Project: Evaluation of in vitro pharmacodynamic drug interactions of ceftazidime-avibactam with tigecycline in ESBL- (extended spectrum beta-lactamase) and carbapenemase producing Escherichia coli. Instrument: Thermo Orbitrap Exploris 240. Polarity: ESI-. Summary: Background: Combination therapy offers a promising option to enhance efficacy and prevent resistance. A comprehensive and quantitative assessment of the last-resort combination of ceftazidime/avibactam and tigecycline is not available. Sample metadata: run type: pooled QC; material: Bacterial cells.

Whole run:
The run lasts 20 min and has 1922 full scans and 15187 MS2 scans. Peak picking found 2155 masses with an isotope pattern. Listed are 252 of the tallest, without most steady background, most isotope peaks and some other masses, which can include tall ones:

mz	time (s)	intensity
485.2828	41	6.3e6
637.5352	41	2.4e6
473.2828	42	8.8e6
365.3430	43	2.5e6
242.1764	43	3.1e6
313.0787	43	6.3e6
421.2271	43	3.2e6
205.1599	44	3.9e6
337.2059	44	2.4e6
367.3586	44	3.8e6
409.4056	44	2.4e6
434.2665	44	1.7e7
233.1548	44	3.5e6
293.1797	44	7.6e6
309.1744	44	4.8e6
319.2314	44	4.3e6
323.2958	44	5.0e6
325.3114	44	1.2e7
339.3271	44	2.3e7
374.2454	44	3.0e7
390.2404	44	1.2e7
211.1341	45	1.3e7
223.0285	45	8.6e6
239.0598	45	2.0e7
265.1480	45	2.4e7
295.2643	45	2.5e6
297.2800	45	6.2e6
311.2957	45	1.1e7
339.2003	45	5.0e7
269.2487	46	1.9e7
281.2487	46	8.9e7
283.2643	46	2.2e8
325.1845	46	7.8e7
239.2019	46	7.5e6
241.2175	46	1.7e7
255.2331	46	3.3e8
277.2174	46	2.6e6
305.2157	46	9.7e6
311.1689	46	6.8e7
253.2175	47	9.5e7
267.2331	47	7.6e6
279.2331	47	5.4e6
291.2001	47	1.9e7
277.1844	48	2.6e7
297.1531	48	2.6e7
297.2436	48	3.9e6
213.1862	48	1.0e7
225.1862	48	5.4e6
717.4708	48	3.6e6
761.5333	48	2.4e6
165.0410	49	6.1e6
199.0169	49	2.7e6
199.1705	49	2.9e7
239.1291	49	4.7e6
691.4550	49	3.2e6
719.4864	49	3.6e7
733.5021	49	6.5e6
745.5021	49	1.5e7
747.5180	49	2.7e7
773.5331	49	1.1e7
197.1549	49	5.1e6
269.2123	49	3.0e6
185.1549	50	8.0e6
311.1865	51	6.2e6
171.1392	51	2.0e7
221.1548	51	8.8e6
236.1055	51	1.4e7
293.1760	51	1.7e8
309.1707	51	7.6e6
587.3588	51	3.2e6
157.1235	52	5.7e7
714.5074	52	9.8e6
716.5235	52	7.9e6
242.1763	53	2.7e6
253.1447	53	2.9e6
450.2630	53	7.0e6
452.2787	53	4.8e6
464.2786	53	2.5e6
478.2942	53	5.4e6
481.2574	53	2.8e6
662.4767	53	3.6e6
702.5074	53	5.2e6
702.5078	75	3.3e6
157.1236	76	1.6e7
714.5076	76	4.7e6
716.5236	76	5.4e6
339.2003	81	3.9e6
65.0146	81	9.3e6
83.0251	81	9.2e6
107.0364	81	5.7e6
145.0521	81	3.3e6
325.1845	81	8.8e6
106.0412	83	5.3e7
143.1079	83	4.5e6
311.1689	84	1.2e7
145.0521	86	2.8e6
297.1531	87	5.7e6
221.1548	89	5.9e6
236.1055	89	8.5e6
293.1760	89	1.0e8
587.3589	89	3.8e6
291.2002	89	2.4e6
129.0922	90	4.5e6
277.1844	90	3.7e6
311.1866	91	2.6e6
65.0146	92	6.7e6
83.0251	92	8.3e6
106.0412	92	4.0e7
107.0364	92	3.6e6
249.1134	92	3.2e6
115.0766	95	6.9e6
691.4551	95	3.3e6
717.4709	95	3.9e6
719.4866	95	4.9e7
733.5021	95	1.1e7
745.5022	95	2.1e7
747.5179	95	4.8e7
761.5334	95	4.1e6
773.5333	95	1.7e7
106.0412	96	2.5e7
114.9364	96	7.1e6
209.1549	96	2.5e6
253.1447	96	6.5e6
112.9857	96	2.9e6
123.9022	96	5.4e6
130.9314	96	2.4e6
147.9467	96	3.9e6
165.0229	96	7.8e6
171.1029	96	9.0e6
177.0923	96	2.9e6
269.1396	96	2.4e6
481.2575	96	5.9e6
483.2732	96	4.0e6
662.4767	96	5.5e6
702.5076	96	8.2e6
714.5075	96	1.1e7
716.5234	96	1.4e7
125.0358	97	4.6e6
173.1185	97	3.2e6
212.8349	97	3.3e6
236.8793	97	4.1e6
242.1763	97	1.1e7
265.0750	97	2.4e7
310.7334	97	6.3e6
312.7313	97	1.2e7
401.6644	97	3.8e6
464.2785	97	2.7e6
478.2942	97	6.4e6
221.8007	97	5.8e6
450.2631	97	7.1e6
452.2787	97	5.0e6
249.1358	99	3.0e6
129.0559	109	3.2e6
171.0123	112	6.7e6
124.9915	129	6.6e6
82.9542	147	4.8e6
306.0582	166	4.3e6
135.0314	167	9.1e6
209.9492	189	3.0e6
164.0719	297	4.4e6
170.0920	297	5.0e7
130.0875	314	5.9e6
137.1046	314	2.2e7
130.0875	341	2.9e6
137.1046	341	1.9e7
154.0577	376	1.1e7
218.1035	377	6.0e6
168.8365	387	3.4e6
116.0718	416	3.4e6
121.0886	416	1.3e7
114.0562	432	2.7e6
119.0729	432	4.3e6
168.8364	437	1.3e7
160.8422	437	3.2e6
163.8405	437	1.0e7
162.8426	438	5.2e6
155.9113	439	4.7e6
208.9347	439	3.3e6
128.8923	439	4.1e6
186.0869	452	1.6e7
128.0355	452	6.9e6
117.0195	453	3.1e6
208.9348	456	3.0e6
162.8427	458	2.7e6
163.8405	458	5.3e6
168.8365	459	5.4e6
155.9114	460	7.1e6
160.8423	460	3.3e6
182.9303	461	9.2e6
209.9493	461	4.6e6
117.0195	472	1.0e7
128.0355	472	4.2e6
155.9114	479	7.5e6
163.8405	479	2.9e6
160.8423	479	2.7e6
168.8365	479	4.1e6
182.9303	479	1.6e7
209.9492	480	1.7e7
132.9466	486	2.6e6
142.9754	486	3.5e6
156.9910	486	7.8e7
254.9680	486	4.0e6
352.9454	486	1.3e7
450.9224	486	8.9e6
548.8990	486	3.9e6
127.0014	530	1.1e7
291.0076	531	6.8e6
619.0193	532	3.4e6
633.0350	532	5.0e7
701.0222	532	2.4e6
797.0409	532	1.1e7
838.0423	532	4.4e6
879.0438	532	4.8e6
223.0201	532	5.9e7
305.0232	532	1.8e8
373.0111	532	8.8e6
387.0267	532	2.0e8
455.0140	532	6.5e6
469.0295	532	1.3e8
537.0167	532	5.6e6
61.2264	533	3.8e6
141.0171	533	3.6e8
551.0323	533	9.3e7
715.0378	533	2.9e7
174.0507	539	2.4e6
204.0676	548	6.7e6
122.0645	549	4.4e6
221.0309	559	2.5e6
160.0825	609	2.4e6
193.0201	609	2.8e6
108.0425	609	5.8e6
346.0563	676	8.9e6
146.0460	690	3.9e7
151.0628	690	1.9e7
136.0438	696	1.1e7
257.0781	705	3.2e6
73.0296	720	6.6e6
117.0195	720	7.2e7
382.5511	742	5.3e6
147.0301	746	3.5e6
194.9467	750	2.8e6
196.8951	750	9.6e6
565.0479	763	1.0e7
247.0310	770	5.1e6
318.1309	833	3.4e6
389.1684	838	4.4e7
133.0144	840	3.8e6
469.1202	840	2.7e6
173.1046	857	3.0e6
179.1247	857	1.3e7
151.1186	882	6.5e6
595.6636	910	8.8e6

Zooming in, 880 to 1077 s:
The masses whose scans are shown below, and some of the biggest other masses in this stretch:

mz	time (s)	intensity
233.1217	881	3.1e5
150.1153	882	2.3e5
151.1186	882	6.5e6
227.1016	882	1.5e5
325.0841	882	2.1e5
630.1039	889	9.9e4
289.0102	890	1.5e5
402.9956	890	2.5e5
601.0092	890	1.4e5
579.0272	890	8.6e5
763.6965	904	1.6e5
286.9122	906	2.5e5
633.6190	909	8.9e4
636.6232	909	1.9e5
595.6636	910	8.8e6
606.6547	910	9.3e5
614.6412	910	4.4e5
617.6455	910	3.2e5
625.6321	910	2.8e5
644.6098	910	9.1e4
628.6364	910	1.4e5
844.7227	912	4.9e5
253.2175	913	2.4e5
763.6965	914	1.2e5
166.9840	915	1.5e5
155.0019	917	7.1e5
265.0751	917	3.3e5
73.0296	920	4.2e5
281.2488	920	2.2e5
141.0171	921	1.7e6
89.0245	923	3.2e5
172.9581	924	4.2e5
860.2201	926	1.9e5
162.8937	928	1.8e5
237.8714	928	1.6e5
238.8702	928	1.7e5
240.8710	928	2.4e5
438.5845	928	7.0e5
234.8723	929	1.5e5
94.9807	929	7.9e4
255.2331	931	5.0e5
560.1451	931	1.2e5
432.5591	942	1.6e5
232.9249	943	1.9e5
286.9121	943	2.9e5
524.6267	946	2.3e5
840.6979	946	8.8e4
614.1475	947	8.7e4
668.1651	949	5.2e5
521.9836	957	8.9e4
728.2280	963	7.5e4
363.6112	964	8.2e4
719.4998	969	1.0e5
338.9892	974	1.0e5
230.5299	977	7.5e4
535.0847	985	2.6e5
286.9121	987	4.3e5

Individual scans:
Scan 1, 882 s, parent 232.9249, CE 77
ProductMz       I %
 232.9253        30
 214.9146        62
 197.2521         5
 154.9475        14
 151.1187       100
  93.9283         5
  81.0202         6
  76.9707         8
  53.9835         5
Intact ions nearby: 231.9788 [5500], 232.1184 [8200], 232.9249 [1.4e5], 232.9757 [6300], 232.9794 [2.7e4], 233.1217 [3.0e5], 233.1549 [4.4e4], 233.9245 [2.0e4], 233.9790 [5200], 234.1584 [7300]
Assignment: Likely inorganic or metal-containing ion. (p = 0.80) The spectrum may be mixed.

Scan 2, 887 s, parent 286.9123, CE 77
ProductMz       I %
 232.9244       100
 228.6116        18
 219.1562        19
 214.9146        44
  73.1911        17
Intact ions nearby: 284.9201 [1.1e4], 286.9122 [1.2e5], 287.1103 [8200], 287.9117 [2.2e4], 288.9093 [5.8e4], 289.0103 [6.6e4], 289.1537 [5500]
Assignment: Likely inorganic or metal-containing ion. This scan alone may not settle the call. (p = 0.78)

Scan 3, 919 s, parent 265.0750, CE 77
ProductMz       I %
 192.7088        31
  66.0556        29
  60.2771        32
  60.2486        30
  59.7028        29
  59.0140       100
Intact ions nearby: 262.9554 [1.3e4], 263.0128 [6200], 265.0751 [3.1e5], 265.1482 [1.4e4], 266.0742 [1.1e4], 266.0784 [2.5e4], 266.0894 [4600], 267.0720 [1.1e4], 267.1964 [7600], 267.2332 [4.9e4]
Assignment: Composition C10H17O6S-; not identified further. This scan alone may not settle the call. Some main peaks are unassigned, so the spectrum may be mixed.

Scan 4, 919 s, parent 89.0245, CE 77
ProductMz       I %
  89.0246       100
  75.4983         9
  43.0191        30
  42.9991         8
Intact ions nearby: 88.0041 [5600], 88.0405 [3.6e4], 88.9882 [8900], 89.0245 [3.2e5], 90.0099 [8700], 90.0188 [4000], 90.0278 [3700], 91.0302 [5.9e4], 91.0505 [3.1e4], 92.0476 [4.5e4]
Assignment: Composition C3H5O3-; not identified further. (p = 1.00).
Annotated peaks: 43.0191 C2H3O-; 89.0246 precursor

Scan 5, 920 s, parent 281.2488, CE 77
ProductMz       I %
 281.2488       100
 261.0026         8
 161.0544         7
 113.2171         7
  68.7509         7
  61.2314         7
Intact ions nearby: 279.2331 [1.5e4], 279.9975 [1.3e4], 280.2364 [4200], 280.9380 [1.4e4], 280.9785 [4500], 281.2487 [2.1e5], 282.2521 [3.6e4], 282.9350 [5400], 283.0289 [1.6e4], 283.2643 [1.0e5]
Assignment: Composition C18H33O2-; not identified further. This scan alone may not settle the call.

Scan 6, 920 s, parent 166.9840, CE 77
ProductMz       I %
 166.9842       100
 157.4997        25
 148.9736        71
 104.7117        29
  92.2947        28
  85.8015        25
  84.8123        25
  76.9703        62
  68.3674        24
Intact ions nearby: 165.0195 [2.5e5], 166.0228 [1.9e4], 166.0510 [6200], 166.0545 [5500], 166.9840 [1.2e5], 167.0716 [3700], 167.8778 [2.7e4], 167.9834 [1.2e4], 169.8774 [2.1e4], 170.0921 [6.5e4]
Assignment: Likely inorganic or metal-containing ion. (p = 0.80)

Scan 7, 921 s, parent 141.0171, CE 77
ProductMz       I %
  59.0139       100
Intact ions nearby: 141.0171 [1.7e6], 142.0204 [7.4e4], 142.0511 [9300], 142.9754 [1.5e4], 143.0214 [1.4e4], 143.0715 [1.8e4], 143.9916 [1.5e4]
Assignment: Likely salt cluster ion: C4H6O4Na-. This scan alone may not settle the call. (p = 0.95)

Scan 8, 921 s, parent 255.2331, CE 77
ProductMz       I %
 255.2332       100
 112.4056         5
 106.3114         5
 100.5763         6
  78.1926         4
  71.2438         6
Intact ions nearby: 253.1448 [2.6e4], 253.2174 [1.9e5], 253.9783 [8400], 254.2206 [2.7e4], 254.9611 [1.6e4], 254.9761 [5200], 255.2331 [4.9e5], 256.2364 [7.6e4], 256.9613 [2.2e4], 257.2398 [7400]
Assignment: Tentative composition C16H31O2-. This scan alone may not settle the call.

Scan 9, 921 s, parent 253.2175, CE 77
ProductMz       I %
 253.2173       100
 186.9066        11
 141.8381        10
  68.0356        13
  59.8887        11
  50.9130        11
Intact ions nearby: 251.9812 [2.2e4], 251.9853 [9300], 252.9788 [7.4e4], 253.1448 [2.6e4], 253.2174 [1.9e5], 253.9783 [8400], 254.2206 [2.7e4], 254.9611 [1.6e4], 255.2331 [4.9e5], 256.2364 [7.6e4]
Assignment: Composition C16H29O2-; not identified further.

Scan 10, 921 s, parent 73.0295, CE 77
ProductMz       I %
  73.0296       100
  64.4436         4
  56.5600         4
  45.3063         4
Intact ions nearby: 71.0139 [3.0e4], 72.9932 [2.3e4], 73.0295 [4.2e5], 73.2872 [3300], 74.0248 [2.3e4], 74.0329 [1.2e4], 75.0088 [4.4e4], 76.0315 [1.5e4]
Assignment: Tentative composition C3H5O2-. This scan alone may not settle the call.

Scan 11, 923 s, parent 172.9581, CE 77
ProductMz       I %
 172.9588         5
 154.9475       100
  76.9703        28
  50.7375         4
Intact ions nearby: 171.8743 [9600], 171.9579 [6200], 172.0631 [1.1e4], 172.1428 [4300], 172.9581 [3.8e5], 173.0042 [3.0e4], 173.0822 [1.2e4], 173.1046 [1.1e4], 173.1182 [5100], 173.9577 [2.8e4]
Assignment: Tentative composition C2H5O5S2-. This scan alone may not settle the call. (p = 0.87).
Annotated peaks: 76.9703 CHO2S-; 154.9475 C2H3O4S2-; 172.9588 precursor

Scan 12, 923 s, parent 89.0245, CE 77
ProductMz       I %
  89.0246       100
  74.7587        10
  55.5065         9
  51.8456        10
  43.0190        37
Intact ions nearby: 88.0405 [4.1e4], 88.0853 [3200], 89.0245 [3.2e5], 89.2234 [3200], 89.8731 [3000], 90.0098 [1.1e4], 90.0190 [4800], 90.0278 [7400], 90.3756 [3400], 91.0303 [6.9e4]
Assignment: Composition C3H5O3-; not identified further. This scan alone may not settle the call. (p = 0.98).
Annotated peaks: 43.0190 C2H3O-; 89.0246 precursor

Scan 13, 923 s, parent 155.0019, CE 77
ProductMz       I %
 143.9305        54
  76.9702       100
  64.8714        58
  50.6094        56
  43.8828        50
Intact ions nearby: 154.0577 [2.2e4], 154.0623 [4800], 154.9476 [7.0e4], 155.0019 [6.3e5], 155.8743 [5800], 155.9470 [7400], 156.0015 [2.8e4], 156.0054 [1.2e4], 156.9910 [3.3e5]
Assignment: Composition C3H7O5S-; not identified further. This scan alone may not settle the call.

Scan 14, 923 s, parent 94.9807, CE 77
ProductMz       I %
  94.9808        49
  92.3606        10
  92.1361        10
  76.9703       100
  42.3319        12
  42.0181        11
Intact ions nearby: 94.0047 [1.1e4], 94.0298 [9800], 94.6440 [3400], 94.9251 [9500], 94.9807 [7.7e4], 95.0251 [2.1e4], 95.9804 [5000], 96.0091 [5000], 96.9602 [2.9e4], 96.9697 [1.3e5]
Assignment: Composition CH3O3S-; not identified further. This scan alone may not settle the call. (p = 0.98).
Annotated peaks: 76.9703 CHO2S-; 94.9808 precursor
Possible structures for CH4O3S [M-H]- (probability): Methanesulfonic acid, CS(=O)(=O)O, p=0.22; C=S(=O)(O)O, p=0.05; hydroxymethanesulfinic acid, O=S(O)CO, p=0.04; not listed, p=0.69

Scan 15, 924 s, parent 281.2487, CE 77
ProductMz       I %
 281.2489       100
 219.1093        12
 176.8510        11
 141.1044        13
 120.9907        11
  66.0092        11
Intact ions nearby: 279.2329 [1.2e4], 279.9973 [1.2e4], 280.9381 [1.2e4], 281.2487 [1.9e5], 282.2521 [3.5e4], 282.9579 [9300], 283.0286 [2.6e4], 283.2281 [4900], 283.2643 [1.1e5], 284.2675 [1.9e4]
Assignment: Composition C18H33O2-; not identified further.

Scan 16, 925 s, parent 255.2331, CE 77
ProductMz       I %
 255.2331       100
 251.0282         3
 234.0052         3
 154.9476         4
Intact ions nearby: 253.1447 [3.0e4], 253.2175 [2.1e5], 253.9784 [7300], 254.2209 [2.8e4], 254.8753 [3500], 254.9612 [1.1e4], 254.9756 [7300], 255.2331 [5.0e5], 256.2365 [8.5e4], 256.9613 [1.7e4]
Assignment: Composition C16H31O2-; not identified further.

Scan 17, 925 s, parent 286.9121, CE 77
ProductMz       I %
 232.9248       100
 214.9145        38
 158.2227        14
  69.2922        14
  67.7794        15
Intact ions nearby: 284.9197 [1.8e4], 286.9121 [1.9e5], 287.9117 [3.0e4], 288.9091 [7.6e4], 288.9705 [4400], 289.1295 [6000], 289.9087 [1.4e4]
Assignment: Likely inorganic or metal-containing ion. This scan alone may not settle the call. (p = 0.78)

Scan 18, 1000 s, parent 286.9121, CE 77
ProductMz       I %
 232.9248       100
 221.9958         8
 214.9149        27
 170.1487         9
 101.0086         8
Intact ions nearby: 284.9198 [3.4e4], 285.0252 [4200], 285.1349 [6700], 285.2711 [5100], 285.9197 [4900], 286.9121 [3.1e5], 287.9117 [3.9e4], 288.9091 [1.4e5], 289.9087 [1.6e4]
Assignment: Likely inorganic or metal-containing ion. (p = 0.65)

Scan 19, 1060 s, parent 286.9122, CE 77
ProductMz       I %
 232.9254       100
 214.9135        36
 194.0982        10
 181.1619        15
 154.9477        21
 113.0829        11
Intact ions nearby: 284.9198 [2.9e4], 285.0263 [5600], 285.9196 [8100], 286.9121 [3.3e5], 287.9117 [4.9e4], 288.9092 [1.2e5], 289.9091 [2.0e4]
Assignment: Likely inorganic or metal-containing ion. This scan alone may not settle the call. (p = 0.78)

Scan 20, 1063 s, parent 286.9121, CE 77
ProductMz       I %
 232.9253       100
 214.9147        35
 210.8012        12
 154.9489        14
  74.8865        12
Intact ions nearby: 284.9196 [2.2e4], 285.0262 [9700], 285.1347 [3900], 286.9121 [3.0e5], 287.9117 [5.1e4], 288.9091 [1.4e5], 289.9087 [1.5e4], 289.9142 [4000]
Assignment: Likely inorganic or metal-containing ion. This scan alone may not settle the call. (p = 0.78)

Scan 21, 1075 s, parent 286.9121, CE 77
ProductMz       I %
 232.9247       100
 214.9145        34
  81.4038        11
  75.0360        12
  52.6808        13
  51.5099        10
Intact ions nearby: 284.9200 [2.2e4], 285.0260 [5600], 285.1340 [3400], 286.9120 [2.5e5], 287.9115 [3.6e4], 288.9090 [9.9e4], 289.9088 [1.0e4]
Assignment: Likely inorganic or metal-containing ion. This scan alone may not settle the call. (p = 0.78)

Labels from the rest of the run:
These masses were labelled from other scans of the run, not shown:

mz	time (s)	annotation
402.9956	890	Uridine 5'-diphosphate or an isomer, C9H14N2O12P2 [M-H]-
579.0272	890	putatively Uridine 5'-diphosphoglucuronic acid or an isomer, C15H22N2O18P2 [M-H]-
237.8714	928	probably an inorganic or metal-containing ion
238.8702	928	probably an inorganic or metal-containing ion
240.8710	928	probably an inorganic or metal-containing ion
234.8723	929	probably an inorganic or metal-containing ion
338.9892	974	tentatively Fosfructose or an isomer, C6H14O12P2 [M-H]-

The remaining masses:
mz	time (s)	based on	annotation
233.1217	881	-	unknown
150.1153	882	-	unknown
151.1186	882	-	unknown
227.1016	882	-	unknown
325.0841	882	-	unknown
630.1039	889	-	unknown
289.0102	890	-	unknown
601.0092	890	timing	probably [M+Na-2H]- of the molecule that gives 579.0272 (putatively Uridine 5'-diphosphoglucuronic acid or an isomer)
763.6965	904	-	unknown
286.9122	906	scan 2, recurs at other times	probably an inorganic or metal-containing ion (perhaps background, or a peak's tail)
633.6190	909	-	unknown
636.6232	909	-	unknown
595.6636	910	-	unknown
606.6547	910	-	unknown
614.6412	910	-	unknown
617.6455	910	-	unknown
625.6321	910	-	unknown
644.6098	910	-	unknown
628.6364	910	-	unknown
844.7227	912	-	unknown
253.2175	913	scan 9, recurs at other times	probably C16H29O2- (perhaps background, or a peak's tail)
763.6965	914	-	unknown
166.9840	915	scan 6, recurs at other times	probably an inorganic or metal-containing ion (perhaps background, or a peak's tail)
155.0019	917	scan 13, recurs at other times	probably C3H7O5S- (perhaps background, or a peak's tail)
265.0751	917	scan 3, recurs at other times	probably C10H17O6S- (the spectrum may be mixed) (perhaps background, or a peak's tail)
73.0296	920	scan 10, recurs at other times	tentatively C3H5O2- (perhaps background, or a peak's tail)
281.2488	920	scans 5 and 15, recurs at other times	probably C18H33O2- (perhaps background, or a peak's tail)
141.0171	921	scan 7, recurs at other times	probably a salt cluster ion (perhaps background, or a peak's tail)
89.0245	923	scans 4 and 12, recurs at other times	C3H5O3- (perhaps background, or a peak's tail)
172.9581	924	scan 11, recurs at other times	tentatively C2H5O5S2- (perhaps background, or a peak's tail)
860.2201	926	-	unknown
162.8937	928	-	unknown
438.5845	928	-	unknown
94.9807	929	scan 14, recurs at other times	probably CH3O3S- (perhaps background, or a peak's tail)
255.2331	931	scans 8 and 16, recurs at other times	tentatively C16H31O2- (perhaps background, or a peak's tail)
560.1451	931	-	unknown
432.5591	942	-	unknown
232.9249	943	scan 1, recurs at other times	probably an inorganic or metal-containing ion (perhaps background, or a peak's tail)
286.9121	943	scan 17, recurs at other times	probably an inorganic or metal-containing ion (perhaps background, or a peak's tail)
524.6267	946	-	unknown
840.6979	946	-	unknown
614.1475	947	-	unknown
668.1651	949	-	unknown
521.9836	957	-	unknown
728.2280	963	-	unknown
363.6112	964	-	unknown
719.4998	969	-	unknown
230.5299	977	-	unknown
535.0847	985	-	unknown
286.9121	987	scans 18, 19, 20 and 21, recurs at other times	probably an inorganic or metal-containing ion (perhaps background, or a peak's tail)

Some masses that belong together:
- At 890 s, 2 masses probably come from one molecule, putatively Uridine 5'-diphosphoglucuronic acid or an isomer (C15H22N2O18P2): 579.0272 [M-H]- and 601.0092 [M+Na-2H]-.